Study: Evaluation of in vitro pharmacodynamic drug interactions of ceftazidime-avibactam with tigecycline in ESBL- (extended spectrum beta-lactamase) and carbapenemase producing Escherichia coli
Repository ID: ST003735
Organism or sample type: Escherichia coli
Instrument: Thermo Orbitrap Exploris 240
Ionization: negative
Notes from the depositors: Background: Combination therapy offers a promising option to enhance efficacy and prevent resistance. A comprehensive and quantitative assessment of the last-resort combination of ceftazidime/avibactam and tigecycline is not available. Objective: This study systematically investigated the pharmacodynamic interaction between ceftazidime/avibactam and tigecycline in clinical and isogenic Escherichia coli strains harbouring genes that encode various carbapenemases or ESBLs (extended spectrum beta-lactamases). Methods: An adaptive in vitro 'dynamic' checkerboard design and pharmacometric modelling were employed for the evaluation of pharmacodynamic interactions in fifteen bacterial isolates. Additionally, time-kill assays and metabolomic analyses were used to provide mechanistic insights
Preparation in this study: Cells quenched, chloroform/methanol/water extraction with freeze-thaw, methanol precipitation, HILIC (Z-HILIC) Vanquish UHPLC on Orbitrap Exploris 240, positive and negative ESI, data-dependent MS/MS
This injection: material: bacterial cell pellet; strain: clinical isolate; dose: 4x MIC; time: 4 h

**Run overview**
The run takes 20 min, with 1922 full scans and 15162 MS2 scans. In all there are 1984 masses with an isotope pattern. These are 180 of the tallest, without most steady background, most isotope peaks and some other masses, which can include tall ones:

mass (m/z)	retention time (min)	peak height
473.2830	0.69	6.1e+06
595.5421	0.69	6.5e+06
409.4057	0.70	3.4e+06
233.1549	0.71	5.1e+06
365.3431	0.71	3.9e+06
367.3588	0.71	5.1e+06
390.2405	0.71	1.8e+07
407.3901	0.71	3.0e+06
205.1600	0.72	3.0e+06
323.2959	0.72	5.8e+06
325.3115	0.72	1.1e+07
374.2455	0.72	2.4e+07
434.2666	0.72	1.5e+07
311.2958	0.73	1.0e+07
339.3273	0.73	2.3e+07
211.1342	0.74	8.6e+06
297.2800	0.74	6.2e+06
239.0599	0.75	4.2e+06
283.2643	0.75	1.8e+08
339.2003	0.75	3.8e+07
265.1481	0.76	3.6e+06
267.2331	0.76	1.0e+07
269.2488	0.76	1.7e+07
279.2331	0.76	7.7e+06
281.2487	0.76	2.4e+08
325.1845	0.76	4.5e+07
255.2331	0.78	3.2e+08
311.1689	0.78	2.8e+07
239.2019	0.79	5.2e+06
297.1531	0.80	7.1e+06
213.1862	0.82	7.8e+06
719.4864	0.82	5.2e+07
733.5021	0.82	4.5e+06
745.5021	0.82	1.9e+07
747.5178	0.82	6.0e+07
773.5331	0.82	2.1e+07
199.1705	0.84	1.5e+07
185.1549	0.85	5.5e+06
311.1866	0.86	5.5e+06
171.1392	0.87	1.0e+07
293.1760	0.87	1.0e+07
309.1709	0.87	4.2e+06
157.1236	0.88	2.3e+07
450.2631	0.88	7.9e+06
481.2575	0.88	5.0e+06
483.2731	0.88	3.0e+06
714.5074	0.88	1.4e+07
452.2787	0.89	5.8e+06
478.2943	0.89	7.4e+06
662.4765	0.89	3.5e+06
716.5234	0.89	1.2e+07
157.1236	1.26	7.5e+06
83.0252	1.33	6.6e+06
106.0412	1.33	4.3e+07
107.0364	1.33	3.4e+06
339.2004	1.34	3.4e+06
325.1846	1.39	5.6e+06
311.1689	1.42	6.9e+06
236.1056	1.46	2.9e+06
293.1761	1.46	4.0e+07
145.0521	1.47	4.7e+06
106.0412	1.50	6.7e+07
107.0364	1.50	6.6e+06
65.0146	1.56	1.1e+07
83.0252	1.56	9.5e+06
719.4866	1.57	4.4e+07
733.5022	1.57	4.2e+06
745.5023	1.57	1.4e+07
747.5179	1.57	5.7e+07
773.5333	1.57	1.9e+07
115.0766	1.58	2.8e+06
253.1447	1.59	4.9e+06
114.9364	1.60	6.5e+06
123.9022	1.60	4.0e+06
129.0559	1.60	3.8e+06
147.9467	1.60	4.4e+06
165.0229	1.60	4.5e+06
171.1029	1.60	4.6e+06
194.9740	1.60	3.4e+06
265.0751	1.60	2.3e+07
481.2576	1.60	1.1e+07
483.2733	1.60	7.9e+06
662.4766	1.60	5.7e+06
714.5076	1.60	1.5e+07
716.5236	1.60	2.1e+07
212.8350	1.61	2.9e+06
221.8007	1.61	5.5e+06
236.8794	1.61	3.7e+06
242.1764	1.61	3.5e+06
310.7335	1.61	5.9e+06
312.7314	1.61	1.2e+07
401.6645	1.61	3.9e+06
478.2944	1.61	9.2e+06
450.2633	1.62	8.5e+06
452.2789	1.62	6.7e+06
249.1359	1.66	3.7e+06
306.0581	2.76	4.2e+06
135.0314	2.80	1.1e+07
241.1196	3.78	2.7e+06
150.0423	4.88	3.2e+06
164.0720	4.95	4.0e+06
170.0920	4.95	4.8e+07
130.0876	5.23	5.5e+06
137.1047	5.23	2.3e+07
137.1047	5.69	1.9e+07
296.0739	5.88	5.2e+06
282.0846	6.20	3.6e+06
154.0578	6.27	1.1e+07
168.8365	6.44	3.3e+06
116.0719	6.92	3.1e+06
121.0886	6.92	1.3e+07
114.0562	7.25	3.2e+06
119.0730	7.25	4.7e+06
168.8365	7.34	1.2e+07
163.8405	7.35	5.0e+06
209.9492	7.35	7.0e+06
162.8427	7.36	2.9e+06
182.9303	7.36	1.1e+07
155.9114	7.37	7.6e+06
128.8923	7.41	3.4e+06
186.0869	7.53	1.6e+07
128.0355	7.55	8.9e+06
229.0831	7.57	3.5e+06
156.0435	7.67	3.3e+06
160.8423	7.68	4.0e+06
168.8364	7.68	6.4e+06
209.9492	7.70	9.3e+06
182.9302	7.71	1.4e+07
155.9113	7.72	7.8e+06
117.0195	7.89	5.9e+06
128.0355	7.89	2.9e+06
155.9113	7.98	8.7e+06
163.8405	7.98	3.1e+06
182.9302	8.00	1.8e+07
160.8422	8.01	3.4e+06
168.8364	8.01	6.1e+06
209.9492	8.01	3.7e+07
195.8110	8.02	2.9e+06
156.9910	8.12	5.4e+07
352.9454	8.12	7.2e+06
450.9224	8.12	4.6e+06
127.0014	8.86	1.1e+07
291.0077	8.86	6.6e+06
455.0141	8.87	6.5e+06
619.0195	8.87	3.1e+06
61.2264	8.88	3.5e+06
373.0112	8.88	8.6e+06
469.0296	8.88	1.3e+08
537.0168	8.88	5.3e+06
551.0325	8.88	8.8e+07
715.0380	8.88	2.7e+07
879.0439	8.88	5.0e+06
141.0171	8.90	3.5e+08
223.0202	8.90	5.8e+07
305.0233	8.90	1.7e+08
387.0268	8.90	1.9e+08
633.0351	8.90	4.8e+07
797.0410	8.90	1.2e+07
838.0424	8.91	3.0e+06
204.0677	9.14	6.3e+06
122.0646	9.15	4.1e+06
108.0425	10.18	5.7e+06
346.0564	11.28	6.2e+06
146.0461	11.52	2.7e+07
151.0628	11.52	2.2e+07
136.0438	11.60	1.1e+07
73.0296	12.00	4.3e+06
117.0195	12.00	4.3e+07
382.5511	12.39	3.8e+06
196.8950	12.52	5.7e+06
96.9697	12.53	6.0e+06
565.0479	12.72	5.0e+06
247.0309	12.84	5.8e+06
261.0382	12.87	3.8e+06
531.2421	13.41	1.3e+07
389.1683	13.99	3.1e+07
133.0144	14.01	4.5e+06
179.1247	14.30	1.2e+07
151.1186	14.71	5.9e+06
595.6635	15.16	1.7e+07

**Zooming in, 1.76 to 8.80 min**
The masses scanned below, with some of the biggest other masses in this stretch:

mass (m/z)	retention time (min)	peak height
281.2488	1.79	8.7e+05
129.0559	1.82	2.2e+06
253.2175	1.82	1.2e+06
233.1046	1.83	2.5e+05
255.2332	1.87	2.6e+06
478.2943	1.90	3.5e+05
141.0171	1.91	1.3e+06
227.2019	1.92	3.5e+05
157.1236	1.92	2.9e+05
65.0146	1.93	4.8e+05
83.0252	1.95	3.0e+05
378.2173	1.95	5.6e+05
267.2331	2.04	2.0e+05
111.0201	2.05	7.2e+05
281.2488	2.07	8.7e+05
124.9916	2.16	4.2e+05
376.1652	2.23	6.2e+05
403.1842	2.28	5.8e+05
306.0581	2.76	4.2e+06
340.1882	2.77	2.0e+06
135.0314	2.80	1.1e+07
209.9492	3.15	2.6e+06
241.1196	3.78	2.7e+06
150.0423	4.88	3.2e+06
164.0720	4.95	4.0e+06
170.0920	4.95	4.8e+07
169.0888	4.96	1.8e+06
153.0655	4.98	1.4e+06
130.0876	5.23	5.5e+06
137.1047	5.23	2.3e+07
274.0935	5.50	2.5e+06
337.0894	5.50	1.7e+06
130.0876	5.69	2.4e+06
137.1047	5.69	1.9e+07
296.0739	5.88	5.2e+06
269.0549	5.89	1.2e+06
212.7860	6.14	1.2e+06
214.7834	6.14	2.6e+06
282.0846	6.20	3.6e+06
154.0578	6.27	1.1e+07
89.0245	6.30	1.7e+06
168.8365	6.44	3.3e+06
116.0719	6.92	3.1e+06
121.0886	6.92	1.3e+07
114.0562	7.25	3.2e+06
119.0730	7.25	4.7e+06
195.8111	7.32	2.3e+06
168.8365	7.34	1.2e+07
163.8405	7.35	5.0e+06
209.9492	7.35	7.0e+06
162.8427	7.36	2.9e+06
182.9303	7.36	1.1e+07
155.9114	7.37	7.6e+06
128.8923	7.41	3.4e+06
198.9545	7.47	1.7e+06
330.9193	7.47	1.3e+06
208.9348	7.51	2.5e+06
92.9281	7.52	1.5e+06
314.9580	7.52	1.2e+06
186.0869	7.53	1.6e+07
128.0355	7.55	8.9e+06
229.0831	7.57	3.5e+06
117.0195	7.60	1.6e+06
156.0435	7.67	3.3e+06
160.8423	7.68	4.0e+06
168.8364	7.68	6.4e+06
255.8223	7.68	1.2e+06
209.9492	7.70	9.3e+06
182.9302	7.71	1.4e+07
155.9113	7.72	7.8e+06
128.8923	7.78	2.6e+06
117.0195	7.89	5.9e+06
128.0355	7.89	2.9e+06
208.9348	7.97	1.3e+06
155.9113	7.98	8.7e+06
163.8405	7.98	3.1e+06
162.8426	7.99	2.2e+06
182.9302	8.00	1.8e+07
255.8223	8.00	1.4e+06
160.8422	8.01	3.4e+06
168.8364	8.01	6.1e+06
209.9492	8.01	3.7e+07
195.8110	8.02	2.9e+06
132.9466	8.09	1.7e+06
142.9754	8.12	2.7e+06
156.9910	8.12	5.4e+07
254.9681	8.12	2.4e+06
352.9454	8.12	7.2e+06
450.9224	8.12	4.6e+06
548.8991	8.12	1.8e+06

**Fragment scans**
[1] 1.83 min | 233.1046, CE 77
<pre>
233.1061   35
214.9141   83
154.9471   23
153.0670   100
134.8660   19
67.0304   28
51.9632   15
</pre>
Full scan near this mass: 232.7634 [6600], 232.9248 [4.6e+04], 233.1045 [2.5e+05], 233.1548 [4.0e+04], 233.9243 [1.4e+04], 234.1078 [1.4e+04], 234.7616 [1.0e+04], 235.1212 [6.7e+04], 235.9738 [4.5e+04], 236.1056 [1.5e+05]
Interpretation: The ion is C11H13N4O2-.

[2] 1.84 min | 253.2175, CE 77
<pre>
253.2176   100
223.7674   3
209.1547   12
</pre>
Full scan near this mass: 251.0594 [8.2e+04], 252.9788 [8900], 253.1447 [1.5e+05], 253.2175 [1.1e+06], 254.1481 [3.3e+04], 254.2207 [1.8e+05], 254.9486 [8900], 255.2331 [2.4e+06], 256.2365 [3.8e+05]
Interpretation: Ion C16H29O2-, likely [M-H]- of C16H30O2; structure open. This scan alone may not settle the call.

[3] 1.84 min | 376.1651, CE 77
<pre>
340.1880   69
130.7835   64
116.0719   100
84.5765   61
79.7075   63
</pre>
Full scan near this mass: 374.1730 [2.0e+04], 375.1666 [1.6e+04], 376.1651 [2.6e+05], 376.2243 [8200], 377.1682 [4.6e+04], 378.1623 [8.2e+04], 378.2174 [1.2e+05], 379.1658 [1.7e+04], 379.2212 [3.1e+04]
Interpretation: Losses from the precursor: HCl to 340.1880. The ion is C16H27ClN3O5-. This ion alone may not settle the call. Much of the strong signal is not assigned to this ion.

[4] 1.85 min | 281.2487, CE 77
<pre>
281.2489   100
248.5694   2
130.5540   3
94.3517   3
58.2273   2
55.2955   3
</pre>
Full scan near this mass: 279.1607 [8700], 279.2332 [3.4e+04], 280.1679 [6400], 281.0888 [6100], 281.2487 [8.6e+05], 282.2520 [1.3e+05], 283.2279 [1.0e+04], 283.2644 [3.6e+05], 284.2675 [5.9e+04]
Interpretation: Ion formula probably C18H33O2-. This scan alone may not settle the call.

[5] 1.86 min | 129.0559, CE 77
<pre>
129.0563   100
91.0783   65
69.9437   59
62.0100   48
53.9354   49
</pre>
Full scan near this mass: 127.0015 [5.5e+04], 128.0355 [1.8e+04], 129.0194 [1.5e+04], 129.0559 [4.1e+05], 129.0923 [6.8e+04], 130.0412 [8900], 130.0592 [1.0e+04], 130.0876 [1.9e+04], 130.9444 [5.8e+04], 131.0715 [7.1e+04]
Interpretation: The ion is C6H9O3-.

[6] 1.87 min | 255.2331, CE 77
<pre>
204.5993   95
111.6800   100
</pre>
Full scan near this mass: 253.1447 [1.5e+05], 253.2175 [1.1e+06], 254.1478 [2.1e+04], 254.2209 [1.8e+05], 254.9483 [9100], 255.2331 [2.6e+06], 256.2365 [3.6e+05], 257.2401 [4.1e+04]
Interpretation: The ion is C16H31O2-. This scan alone may not settle the call. Much of the strong signal is not assigned to this ion.

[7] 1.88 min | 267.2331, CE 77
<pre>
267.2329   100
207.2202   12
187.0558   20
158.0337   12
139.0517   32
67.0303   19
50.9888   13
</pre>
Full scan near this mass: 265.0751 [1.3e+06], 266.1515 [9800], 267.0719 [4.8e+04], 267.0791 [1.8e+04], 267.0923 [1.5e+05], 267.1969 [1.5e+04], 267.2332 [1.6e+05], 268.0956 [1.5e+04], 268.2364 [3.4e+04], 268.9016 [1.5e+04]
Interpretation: Ion formula probably C17H31O2-. Much of the strong signal is not assigned to this ion. The spectrum may be mixed.

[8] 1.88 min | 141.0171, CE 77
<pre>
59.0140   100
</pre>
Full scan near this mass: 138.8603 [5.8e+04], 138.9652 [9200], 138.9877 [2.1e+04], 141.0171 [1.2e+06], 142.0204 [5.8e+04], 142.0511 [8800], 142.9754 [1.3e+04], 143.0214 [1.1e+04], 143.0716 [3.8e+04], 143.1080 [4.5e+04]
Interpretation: Ion formula probably C4H6NaO4-. This ion alone may not settle the call.

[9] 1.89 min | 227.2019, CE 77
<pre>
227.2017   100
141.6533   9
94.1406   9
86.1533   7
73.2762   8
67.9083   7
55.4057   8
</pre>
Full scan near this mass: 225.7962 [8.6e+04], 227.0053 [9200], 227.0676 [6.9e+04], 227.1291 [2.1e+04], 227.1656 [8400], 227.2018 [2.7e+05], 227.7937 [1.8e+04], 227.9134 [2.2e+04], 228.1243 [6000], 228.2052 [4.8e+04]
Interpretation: The ion is C14H27O2-. This scan alone may not settle the call.

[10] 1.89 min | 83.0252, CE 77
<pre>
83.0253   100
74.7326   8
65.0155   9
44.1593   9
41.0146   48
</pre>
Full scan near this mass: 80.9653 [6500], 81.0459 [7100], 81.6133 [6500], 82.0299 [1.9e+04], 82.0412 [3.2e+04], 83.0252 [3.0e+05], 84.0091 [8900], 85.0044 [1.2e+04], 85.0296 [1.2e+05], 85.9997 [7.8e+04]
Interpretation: Losses from the precursor: H2O to 65.0155, C2H2O to 41.0146. Ion C3H3N2O-, likely [M-H]- of C3H4N2O; structure open. This scan alone may not settle the call.
Candidates for C3H4N2O [M-H]-, with the chance of each: N-cyanoacetamide, CC(=O)NC#N: 0.33 | none of these: 0.67

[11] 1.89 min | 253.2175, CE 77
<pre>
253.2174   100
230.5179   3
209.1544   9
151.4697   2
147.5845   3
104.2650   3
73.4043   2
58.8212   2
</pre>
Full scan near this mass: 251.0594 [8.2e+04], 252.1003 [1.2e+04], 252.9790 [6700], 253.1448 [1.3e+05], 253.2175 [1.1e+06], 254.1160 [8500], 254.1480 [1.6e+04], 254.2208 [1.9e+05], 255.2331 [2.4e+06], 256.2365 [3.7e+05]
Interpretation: The ion is C16H29O2-. This scan alone may not settle the call.

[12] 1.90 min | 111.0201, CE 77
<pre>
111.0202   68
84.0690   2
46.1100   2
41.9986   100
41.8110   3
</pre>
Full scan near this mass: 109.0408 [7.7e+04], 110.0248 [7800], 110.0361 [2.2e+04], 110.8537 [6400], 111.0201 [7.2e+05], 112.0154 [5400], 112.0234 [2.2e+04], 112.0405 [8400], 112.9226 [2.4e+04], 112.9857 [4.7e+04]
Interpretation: The ion is C4H3N2O2-. This scan alone may not settle the call.

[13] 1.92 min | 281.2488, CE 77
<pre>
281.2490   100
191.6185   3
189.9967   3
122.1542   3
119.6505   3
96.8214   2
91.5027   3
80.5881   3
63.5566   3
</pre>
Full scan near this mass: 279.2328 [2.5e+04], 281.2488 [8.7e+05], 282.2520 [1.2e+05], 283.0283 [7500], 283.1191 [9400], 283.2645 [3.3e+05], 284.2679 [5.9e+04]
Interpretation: The ion is C18H33O2-. This scan alone may not settle the call.

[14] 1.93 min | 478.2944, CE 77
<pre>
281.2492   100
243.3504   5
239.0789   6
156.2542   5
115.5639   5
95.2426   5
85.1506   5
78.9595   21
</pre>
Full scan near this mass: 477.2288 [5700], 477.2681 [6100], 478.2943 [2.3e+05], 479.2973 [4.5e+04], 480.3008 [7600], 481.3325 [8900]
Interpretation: Likely the lipid LPE 18:1 (C23H46NO7P, [M-H]-).

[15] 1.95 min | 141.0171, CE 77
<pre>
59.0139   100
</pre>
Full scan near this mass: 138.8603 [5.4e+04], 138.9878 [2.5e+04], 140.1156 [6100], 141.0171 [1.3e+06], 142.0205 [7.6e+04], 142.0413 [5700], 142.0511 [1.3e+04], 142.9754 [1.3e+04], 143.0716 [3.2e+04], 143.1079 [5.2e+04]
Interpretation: The ion is C4H6NaO4-. This ion alone may not settle the call.

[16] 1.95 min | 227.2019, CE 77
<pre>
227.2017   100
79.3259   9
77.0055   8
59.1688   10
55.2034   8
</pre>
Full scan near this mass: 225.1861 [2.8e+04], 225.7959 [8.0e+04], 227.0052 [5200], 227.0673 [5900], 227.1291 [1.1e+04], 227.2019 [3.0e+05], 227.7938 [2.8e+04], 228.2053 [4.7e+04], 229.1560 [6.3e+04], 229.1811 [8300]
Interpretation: Ion formula probably C14H27O2-. This scan alone may not settle the call.

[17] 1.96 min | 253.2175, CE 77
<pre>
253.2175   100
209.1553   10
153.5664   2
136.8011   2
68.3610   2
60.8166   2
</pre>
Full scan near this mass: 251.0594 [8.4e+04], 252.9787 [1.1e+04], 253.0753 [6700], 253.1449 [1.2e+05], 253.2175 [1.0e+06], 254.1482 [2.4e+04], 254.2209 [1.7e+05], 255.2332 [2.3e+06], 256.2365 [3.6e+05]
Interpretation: Ion C16H29O2-, likely [M-H]- of C16H30O2; structure open. This scan alone may not settle the call.

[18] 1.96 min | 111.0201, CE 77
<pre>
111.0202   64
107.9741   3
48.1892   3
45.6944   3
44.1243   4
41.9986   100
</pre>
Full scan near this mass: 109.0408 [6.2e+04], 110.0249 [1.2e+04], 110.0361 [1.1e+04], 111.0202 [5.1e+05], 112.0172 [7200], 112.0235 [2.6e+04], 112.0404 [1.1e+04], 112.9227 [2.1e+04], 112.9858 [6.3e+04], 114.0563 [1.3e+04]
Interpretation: The ion is C4H3N2O2-. This scan alone may not settle the call.

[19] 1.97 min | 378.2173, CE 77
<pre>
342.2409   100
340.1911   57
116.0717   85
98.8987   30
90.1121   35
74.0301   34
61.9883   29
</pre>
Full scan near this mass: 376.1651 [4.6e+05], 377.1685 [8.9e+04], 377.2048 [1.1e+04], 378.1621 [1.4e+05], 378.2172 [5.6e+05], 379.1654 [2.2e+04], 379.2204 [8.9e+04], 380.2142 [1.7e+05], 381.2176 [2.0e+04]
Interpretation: Losses from the precursor: HCl to 342.2409. The ion is C17H33ClN3O4-. This scan alone may not settle the call.

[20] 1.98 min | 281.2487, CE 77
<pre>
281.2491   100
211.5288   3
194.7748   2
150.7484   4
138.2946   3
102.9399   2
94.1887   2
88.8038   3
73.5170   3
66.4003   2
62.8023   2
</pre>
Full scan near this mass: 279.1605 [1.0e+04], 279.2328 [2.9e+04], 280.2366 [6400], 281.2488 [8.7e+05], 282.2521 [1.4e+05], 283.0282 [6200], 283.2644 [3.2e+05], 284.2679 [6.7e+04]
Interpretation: Ion formula probably C18H33O2-. This scan alone may not settle the call.

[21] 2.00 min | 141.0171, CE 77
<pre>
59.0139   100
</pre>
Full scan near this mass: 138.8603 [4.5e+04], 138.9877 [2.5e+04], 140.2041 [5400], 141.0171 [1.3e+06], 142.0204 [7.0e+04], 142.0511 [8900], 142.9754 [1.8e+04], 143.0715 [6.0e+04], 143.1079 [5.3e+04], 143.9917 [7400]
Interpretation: Ion formula probably C4H6NaO4-. This ion alone may not settle the call.

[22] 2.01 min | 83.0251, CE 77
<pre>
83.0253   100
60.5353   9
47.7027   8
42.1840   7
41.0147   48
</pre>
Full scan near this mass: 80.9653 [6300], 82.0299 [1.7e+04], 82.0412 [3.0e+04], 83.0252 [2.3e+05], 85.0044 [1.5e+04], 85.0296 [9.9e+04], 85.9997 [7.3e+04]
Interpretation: Losses from the precursor: C2H2O to 41.0147. Ion C3H3N2O-, likely [M-H]- of C3H4N2O; structure open. This scan alone may not settle the call.
Candidates for C3H4N2O [M-H]-, with the chance of each: N-cyanoacetamide, CC(=O)NC#N: 0.12 | none of these: 0.88

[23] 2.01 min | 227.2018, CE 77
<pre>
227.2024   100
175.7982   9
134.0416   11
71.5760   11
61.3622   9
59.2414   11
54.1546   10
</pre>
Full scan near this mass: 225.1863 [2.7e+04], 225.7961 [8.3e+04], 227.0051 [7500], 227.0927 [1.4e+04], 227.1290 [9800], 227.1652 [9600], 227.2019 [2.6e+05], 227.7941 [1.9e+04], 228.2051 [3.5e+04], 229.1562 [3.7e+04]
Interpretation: Ion formula probably C14H27O2-. This scan alone may not settle the call.

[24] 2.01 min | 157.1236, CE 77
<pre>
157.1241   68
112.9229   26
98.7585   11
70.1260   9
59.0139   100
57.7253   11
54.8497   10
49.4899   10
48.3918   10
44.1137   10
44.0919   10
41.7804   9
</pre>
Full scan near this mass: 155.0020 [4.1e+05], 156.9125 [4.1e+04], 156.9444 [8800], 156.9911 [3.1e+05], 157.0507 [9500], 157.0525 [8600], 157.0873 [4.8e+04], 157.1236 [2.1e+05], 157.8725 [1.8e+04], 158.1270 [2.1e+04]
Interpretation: Ion C9H17O2-, likely [M-H]- of C9H18O2; structure open. The spectrum may be mixed.
Candidates for C9H18O2 [M-H]-, with the chance of each: 3-ethyl-3,4-dimethylpentanoic acid, CCC(C)(CC(=O)O)C(C)C: 0.04 | 3,5,5-trimethyl-hexanoic acid, CC(CC(=O)O)CC(C)(C)C: 0.04 | Heptyl acetate, CCCCCCCOC(C)=O: 0.04 | none of these: 0.88

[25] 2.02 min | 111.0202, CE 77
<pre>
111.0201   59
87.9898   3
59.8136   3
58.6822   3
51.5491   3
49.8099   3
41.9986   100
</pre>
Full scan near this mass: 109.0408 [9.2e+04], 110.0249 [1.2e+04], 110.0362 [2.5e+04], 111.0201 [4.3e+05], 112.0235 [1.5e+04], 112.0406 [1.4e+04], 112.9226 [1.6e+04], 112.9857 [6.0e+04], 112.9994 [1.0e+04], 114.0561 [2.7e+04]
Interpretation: The ion is C4H3N2O2-. This scan alone may not settle the call.

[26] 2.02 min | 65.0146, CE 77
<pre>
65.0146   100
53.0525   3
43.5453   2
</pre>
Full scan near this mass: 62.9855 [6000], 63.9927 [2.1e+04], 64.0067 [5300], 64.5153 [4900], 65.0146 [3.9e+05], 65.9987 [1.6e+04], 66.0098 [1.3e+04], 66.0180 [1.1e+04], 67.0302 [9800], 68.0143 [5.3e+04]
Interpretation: The ion is C3HN2-. This ion alone may not settle the call.

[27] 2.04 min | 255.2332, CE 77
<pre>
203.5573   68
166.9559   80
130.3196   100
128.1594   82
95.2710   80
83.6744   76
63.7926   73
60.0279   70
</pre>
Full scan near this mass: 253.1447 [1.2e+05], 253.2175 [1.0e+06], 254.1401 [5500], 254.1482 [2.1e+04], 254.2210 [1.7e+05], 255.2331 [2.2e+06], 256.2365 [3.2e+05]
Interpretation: The ion is C16H31O2-. Possibly formed in the source. Much of the strong signal is not assigned to this ion.

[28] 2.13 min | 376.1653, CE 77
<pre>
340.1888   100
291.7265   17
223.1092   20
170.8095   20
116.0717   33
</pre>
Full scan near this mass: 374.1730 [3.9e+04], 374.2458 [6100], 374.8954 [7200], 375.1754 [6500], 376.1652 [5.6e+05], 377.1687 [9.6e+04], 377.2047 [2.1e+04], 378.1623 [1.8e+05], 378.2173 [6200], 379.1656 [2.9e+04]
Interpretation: Ion C16H27ClN3O5-, likely [M+Cl]- of C16H27N3O5; structure open. This ion alone may not settle the call.

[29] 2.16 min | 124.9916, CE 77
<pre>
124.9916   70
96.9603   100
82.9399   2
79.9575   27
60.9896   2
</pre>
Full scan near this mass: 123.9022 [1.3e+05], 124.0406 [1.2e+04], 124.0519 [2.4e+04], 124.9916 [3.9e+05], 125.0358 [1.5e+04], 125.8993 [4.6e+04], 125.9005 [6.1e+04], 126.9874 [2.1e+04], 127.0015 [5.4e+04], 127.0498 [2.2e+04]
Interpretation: Ion C2H5O4S-, likely [M-H]- of C2H6O4S; structure open.
Candidates for C2H6O4S [M-H]-, with the chance of each: Isethionic acid, O=S(=O)(O)CCO: 0.22 | Ethyl sulfate, CCOS(=O)(=O)O: 0.09 | none of these: 0.69

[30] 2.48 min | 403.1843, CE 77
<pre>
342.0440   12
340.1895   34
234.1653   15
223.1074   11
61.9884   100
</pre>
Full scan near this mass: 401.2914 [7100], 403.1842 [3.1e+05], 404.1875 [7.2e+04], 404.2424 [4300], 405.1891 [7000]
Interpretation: This mass peaks at the same time as that of scan 28, and together they fit one molecule, C16H27N3O5, as [M+Cl]- there and [M+NO3]- here. Without that clue: Formula candidates: C17H31N4O3S2- 0.21. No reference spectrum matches.

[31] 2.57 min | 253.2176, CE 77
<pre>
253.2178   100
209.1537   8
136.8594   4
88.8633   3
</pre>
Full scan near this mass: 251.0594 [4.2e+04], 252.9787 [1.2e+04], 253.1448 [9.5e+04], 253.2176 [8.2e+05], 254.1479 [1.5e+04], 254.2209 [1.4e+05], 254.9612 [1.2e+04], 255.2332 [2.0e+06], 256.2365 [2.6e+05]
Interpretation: The ion is C16H29O2-. Possibly formed in the source.

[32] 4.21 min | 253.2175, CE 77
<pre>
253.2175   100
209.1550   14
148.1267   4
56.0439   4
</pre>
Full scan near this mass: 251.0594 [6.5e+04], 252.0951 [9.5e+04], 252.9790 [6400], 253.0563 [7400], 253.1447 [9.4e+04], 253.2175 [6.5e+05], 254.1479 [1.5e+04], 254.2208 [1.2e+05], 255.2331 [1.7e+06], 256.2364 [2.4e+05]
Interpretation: The ion is C16H29O2-. Possibly formed in the source.

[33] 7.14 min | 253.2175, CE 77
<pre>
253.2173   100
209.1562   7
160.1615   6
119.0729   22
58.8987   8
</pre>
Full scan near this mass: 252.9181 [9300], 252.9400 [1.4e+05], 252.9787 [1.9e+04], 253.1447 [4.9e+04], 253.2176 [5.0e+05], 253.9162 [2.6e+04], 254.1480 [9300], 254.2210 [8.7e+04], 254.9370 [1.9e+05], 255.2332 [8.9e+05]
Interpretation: Ion C16H29O2-, likely [M-H]- of C16H30O2; structure open.

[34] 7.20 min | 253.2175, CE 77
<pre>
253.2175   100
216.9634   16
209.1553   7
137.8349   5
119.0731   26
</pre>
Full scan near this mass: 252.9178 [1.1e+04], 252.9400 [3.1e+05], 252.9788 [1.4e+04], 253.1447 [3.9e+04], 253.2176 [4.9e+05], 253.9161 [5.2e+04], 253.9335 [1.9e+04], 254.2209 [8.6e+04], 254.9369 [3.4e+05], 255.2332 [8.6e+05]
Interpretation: Ion formula probably C16H29O2-.

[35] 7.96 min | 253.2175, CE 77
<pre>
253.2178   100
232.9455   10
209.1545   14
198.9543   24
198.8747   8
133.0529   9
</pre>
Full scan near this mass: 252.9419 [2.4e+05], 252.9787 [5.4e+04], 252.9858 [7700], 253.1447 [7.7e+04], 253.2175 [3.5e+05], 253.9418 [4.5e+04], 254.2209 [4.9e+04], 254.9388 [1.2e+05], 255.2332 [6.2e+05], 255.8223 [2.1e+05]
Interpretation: Ion C16H29O2-, likely [M-H]- of C16H30O2; structure open. The spectrum may be mixed.

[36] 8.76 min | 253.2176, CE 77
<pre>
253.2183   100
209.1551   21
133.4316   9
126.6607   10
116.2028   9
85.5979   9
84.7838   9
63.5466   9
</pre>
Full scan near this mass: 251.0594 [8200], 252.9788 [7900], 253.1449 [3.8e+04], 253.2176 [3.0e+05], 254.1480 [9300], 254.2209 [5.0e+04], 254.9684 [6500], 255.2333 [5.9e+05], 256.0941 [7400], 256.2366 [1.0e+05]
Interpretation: The ion is C16H29O2-. This scan alone may not settle the call.

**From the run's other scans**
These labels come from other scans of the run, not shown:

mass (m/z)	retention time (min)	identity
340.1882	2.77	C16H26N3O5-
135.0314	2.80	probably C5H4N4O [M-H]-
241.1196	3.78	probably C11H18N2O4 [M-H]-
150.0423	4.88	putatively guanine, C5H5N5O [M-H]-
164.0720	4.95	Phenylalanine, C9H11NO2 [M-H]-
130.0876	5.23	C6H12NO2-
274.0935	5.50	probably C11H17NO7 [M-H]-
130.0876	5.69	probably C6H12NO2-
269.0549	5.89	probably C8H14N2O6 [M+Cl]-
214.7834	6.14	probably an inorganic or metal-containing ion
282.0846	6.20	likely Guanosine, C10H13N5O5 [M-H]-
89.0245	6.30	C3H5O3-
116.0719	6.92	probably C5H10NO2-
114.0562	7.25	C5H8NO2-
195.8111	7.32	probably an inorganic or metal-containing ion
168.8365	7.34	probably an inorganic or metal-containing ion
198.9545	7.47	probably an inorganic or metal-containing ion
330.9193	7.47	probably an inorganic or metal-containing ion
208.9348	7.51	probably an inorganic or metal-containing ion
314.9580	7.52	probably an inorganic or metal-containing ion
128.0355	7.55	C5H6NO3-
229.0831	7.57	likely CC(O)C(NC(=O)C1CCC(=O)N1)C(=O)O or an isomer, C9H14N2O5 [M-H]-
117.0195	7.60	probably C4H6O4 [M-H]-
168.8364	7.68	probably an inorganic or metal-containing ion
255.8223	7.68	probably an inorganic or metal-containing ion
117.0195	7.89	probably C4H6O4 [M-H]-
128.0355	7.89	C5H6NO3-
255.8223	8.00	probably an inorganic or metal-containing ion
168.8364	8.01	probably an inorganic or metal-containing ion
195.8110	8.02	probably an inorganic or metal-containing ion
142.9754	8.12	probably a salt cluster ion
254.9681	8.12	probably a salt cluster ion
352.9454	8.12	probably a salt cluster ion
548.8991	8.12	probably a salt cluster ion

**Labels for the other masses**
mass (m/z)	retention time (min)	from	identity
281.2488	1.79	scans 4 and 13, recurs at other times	tentatively C18H33O2- (perhaps background, or a peak's tail)
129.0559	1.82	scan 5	probably C6H9O3-
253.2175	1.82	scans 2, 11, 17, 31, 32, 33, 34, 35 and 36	probably C16H30O2 [M-H]-
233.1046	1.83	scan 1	probably C11H13N4O2-
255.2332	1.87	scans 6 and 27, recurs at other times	probably C16H31O2- (the spectrum may be mixed) (perhaps background, or a peak's tail)
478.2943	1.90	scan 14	likely LPE 18:1, C23H46NO7P [M-H]-
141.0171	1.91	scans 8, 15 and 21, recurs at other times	tentatively C4H6NaO4- (perhaps background, or a peak's tail)
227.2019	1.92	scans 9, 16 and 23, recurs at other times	probably C14H27O2- (perhaps background, or a peak's tail)
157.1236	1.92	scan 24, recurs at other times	probably C9H18O2 [M-H]- (the spectrum may be mixed) (perhaps background, or a peak's tail)
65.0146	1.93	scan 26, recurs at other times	probably C3HN2- (perhaps background, or a peak's tail)
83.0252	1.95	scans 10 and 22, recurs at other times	probably C3H4N2O [M-H]- (perhaps background, or a peak's tail)
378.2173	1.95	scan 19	probably C17H33ClN3O4-
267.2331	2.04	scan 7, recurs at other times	tentatively C17H31O2- (the spectrum may be mixed) (perhaps background, or a peak's tail)
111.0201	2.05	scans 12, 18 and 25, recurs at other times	probably C4H3N2O2- (perhaps background, or a peak's tail)
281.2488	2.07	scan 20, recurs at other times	tentatively C18H33O2- (perhaps background, or a peak's tail)
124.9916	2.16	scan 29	probably C2H6O4S [M-H]-
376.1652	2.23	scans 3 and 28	probably C16H27N3O5 [M+Cl]-
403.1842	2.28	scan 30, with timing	probably [M+NO3]- of the molecule that gives 376.1652 (C16H27N3O5)
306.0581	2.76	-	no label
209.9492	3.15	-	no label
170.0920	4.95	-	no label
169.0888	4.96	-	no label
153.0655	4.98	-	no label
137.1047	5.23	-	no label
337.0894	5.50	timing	probably [M+NO3]- of the molecule that gives 274.0935 (C11H17NO7)
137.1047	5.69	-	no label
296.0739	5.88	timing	probably [M+NO3]- of the molecule that gives 269.0549 (C8H14N2O6)
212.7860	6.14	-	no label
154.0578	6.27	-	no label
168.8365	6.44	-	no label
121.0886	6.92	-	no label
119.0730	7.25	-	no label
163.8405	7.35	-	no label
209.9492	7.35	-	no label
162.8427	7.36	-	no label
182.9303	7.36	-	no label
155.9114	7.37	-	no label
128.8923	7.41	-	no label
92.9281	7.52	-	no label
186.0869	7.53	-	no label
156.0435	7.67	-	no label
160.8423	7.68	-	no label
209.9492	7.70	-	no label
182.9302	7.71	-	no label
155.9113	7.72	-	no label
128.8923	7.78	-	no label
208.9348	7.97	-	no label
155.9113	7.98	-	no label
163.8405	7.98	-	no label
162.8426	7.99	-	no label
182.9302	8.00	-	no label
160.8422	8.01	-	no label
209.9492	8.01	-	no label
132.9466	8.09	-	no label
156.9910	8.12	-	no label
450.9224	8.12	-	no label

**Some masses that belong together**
- At 2.23 min, 2 masses probably come from one molecule, C16H27N3O5: 376.1652 [M+Cl]- and 403.1842 [M+NO3]-.
- At 5.50 min, 2 masses probably come from one molecule, C11H17NO7: 274.0935 [M-H]- and 337.0894 [M+NO3]-.
- At 5.89 min, 2 masses probably come from one molecule, C8H14N2O6: 269.0549 [M+Cl]- and 296.0739 [M+NO3]-.